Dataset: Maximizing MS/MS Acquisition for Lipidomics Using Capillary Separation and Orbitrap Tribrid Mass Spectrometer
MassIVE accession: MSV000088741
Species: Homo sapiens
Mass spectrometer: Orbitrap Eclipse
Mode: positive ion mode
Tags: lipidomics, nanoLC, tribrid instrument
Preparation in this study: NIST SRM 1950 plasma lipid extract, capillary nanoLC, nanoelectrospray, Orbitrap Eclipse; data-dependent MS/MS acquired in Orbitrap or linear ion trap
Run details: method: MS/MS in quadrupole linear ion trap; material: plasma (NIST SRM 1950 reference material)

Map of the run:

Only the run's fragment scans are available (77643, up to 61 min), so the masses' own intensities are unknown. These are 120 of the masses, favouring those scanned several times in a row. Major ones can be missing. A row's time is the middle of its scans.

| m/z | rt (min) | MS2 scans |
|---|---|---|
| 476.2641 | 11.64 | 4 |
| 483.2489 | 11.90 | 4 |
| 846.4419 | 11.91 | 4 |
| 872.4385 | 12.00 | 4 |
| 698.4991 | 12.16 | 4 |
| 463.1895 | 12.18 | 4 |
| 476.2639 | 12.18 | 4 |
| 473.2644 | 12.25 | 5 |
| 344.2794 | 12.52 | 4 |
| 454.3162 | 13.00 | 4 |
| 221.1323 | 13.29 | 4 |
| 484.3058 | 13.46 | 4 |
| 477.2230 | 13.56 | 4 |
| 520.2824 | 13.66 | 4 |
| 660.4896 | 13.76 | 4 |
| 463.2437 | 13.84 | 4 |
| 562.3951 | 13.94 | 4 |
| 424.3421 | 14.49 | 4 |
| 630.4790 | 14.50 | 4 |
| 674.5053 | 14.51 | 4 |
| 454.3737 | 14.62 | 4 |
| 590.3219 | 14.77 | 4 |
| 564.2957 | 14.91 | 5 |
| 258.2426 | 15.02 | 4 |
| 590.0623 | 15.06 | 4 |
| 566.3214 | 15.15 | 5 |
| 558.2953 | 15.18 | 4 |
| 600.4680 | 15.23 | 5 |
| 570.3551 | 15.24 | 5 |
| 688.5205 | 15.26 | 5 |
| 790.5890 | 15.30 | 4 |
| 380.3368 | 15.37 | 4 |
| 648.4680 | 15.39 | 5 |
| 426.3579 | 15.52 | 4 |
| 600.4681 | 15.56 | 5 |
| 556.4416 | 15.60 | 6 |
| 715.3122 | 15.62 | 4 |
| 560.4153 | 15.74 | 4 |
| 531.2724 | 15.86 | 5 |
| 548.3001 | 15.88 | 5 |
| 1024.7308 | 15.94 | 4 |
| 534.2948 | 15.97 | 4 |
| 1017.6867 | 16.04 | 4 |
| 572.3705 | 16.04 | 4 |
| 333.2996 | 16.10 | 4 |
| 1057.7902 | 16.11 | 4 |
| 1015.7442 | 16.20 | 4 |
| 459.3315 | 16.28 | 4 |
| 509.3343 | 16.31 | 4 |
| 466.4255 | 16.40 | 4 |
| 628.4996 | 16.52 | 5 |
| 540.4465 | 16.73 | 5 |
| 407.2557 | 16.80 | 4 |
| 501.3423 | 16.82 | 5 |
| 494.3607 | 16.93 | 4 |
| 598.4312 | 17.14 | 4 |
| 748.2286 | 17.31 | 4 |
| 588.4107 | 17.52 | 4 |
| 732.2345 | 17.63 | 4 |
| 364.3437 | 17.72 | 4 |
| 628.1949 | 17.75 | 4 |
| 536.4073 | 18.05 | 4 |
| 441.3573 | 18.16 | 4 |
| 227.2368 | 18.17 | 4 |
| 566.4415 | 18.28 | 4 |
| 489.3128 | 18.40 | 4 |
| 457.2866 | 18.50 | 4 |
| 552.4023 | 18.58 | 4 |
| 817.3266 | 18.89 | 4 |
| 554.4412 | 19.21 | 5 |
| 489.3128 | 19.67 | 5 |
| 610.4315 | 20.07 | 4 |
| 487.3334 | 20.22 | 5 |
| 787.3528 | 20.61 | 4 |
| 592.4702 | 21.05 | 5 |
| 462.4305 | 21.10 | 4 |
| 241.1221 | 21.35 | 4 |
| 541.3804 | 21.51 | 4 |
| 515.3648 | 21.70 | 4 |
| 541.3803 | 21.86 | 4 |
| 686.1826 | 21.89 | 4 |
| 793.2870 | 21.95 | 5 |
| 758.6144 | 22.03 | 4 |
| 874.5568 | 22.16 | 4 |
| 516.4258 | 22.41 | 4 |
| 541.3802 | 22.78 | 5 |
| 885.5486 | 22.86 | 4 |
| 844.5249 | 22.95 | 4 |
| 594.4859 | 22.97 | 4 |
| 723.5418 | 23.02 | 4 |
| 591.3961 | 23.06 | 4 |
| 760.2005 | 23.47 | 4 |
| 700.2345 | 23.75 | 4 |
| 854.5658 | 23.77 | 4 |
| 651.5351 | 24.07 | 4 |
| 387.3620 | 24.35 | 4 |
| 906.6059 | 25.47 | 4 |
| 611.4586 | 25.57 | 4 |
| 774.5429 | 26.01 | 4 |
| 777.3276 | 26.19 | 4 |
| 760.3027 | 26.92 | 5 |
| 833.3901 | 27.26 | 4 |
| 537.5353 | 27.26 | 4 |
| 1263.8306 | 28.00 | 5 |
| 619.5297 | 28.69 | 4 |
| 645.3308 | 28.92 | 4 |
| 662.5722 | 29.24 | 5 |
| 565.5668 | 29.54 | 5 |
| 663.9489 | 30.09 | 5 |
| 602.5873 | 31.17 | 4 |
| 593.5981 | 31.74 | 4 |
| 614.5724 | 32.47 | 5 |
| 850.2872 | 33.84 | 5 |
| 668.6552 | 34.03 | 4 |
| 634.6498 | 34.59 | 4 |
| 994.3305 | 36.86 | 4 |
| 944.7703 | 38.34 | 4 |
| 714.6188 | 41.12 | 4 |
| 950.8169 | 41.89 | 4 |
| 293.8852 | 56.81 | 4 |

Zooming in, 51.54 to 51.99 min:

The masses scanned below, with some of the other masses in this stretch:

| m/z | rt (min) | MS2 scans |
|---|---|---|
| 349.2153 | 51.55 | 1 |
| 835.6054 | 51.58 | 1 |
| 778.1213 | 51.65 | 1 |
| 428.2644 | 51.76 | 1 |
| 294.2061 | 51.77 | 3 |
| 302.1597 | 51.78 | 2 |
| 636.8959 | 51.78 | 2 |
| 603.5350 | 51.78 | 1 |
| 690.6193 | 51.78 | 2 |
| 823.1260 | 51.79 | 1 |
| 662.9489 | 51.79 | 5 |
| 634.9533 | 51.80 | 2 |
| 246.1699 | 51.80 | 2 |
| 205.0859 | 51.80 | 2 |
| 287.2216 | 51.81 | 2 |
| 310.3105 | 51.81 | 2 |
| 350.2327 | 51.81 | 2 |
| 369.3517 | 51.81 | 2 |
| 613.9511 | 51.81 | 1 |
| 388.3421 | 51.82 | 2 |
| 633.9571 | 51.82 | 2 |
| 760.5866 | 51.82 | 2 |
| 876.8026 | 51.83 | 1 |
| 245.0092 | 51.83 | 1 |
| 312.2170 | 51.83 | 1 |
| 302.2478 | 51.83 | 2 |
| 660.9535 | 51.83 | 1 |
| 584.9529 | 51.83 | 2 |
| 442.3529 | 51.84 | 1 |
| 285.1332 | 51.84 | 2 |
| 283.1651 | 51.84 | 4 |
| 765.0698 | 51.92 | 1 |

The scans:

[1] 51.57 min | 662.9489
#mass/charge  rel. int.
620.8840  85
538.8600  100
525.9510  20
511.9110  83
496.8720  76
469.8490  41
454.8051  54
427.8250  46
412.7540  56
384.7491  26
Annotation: Reads as inorganic or metal-containing ion.

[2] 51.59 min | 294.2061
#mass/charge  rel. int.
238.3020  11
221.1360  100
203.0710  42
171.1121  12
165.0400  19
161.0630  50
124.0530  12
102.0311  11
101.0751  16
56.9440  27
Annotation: Ion formula probably C17H28NO3+. This scan alone may not settle the call. Some main peaks are unassigned, so the spectrum may be mixed.

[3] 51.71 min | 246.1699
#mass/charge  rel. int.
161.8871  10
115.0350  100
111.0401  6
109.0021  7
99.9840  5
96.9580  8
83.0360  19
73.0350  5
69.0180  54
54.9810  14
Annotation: Ion formula probably C12H24NO4+. Some main peaks are unassigned, so the spectrum may be mixed.

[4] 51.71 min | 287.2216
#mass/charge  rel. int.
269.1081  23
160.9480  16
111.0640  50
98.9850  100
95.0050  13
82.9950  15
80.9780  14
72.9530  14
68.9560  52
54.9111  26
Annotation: No confident match or formula.

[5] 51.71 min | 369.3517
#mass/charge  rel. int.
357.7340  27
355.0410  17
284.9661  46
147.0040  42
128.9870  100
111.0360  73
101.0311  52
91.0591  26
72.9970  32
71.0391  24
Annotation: Ion formula probably C27H45+. May be an in-source fragment. Some main peaks are unassigned, so the spectrum may be mixed.

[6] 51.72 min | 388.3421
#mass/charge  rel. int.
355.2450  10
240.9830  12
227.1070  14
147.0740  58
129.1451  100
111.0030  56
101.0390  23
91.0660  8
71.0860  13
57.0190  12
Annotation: Ion formula probably C22H46NO4+. Some main peaks are unassigned, so the spectrum may be mixed.

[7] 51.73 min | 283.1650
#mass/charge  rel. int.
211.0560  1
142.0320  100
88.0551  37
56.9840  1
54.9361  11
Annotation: Ion formula probably C14H23N2O4+. This scan alone may not settle the call. Some main peaks are unassigned, so the spectrum may be mixed.

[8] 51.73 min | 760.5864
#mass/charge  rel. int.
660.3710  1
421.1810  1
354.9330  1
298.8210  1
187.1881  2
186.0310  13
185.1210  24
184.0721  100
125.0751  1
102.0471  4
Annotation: Level 3: PC 34:1 | C42H82NO8P | [M+H]+. Only the total of carbons and double bonds is known.
Fragment ions:
  m/z 184.0721 C5H15NO4P+
  m/z 186.0310 C7H9NO3P+

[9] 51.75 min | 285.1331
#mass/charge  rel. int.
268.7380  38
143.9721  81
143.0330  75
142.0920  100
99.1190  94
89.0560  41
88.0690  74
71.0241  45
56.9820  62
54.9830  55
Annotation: No confident match or formula.

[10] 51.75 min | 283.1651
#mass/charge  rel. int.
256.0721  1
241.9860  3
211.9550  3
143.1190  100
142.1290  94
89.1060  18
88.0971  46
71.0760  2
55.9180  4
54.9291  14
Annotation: Ion formula probably C14H23N2O4+. This scan alone may not settle the call. Some main peaks are unassigned, so the spectrum may be mixed.

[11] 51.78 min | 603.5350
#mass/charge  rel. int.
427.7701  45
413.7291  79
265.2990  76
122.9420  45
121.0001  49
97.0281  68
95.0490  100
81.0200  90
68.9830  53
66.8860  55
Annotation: No annotation.

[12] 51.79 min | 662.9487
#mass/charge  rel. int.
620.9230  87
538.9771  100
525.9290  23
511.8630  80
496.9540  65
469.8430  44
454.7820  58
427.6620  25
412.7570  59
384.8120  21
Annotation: Reads as inorganic or metal-containing ion.

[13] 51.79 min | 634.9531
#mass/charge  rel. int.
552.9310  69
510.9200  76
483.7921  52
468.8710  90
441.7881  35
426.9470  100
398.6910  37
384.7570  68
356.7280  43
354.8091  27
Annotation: Reads as inorganic or metal-containing ion.

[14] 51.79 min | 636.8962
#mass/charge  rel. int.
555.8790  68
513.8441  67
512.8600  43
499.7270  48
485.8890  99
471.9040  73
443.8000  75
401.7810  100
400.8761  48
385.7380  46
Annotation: Reads as inorganic or metal-containing ion.

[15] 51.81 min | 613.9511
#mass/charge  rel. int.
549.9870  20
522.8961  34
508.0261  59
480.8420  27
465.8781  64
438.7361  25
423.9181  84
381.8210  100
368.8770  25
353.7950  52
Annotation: Reads as inorganic or metal-containing ion.

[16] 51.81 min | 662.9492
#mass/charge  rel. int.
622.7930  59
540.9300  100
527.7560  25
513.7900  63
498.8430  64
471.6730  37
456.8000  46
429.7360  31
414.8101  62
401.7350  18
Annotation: Reads as inorganic or metal-containing ion.

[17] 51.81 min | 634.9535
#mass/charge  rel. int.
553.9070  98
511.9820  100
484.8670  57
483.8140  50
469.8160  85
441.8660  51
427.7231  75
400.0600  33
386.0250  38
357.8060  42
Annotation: Reads as inorganic or metal-containing ion.

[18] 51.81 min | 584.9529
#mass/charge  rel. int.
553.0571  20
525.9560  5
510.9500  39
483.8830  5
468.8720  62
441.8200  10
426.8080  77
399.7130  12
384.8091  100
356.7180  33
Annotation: Reads as inorganic or metal-containing ion.

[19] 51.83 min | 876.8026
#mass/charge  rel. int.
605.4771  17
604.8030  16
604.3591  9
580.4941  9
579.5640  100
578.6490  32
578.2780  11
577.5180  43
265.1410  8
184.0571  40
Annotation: Ion formula probably C55H106NO6+.

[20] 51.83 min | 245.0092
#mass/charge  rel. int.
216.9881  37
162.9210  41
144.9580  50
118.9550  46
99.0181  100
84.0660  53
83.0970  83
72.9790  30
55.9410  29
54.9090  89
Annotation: Unknown.

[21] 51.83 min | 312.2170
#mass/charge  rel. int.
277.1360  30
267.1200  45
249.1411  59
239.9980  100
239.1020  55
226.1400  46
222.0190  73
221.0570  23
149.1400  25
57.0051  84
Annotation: Ion formula probably C17H30NO4+. Some main peaks are unassigned, so the spectrum may be mixed.

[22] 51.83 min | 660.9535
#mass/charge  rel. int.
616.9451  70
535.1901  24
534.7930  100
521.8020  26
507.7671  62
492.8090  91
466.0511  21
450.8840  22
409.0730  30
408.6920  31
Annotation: Reads as inorganic or metal-containing ion.

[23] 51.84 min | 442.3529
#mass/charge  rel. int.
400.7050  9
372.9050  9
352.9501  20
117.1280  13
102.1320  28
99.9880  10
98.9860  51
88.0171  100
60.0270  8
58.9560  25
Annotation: Ion formula probably C25H48NO5+.

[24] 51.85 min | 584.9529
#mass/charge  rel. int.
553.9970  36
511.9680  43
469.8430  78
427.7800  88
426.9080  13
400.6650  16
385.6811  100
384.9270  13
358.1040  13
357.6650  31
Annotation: Reads as inorganic or metal-containing ion.

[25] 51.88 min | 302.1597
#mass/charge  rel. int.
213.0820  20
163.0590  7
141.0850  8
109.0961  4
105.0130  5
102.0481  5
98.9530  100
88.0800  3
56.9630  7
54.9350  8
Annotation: Composition C14H24NO6+; not identified further. This scan alone may not settle the call. Some main peaks are unassigned, so the spectrum may be mixed.

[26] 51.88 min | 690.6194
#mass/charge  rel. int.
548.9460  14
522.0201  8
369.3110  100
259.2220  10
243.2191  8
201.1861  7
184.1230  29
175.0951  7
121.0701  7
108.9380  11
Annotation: Ion formula probably C47H80NO2+. This scan alone may not settle the call. Some main peaks are unassigned, so the spectrum may be mixed.

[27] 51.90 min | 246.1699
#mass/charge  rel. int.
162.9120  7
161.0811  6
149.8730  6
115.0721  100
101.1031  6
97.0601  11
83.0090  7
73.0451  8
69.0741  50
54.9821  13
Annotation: Ion formula probably C12H24NO4+. Some main peaks are unassigned, so the spectrum may be mixed.

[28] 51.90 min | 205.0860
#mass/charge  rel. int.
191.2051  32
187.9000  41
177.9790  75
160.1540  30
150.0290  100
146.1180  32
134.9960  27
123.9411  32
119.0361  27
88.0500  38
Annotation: Unassigned.

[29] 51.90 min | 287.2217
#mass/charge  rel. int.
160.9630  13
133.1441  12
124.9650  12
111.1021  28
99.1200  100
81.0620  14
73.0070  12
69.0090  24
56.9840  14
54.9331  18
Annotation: Ion formula probably C16H31O4+. Some main peaks are unassigned, so the spectrum may be mixed.

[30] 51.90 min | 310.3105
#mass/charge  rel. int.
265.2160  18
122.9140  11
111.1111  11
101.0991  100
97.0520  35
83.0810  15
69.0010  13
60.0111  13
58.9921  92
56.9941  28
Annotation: Ion formula probably C20H40NO+. Some main peaks are unassigned, so the spectrum may be mixed.

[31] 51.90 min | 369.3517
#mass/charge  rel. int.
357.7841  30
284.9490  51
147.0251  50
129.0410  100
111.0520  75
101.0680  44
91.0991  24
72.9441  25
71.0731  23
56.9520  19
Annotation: Ion formula probably C27H45+. May be an in-source fragment. Some main peaks are unassigned, so the spectrum may be mixed.

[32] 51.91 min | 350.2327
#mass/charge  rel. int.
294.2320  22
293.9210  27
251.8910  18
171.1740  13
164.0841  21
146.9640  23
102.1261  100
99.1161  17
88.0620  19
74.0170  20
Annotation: Ion formula probably C20H32NO4+. Some main peaks are unassigned, so the spectrum may be mixed.

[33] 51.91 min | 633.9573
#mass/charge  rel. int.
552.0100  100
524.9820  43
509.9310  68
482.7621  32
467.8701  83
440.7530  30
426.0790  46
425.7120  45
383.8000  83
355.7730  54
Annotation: Reads as inorganic or metal-containing ion.

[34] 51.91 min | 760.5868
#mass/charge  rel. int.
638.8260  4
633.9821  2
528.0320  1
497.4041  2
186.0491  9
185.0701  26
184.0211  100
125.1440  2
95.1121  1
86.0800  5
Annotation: Ion formula probably C42H83NO8P+. This scan alone may not settle the call.

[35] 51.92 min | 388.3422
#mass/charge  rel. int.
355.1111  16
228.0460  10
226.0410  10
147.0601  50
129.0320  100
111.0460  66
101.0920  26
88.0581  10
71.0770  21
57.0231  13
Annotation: Ion formula probably C22H46NO4+. Some main peaks are unassigned, so the spectrum may be mixed.

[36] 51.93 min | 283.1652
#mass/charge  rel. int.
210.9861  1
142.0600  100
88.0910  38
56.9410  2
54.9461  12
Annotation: Ion formula probably C14H23N2O4+. This scan alone may not settle the call. Some main peaks are unassigned, so the spectrum may be mixed.

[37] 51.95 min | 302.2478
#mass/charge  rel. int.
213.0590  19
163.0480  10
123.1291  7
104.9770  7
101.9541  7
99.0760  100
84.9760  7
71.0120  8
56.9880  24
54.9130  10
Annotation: Ion formula probably C20H32NO+. Some main peaks are unassigned, so the spectrum may be mixed.

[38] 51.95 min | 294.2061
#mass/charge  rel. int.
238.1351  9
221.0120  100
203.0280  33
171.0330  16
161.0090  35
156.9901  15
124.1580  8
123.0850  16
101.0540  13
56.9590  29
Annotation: Ion formula probably C17H28NO3+. Some main peaks are unassigned, so the spectrum may be mixed.

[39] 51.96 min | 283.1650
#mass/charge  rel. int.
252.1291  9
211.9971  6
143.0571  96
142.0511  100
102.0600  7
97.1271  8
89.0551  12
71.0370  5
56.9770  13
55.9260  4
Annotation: Ion formula probably C14H23N2O4+. This scan alone may not settle the call.

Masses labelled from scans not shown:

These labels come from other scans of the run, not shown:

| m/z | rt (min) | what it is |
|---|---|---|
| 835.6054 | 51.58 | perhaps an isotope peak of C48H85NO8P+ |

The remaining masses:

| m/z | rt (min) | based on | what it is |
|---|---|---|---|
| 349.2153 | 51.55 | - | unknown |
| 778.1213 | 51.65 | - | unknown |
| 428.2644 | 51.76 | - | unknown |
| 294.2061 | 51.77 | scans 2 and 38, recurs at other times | tentatively C17H28NO3+ (the spectrum may be mixed) (perhaps background, or a peak's tail) |
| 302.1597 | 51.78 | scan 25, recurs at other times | probably C14H24NO6+ (the spectrum may be mixed) (perhaps background, or a peak's tail) |
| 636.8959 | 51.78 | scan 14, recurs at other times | probably an inorganic or metal-containing ion (perhaps background, or a peak's tail) |
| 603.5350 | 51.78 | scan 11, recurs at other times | unknown (perhaps background, or a peak's tail) |
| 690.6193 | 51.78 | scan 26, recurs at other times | tentatively C47H80NO2+ (the spectrum may be mixed) (perhaps background, or a peak's tail) |
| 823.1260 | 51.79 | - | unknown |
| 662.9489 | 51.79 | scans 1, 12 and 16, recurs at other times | probably an inorganic or metal-containing ion (perhaps background, or a peak's tail) |
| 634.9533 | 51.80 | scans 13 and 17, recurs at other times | probably an inorganic or metal-containing ion (perhaps background, or a peak's tail) |
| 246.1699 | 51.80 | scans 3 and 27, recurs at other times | tentatively C12H24NO4+ (the spectrum may be mixed) (perhaps background, or a peak's tail) |
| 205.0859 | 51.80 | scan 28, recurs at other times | unknown (perhaps background, or a peak's tail) |
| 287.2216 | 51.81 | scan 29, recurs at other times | tentatively C16H31O4+ (the spectrum may be mixed) (perhaps background, or a peak's tail) |
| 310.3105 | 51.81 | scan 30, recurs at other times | tentatively C20H40NO+ (the spectrum may be mixed) (perhaps background, or a peak's tail) |
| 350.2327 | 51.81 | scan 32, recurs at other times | tentatively C20H32NO4+ (the spectrum may be mixed) (perhaps background, or a peak's tail) |
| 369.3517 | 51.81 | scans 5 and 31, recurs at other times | tentatively C27H45+ (the spectrum may be mixed) (perhaps background, or a peak's tail) |
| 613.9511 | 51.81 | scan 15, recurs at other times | probably an inorganic or metal-containing ion (perhaps background, or a peak's tail) |
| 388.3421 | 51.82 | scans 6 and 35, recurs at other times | tentatively C22H46NO4+ (the spectrum may be mixed) (perhaps background, or a peak's tail) |
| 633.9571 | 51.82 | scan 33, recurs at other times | probably an inorganic or metal-containing ion (perhaps background, or a peak's tail) |
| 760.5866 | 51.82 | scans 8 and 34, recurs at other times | PC 34:1, C42H82NO8P [M+H]+ (perhaps background, or a peak's tail) |
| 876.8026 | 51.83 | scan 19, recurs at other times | tentatively C55H106NO6+ (perhaps background, or a peak's tail) |
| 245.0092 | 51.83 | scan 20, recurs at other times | unknown (perhaps background, or a peak's tail) |
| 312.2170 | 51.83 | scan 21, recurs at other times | tentatively C17H30NO4+ (the spectrum may be mixed) (perhaps background, or a peak's tail) |
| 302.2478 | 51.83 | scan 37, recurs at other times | tentatively C20H32NO+ (the spectrum may be mixed) (perhaps background, or a peak's tail) |
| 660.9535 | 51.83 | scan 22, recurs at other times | probably an inorganic or metal-containing ion (perhaps background, or a peak's tail) |
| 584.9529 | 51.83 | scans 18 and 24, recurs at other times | probably an inorganic or metal-containing ion (perhaps background, or a peak's tail) |
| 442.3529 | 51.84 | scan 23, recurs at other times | tentatively C25H48NO5+ (perhaps background, or a peak's tail) |
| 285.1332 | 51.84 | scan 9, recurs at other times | unknown (perhaps background, or a peak's tail) |
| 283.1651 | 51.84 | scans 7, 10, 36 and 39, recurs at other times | tentatively C14H23N2O4+ (the spectrum may be mixed) (perhaps background, or a peak's tail) |
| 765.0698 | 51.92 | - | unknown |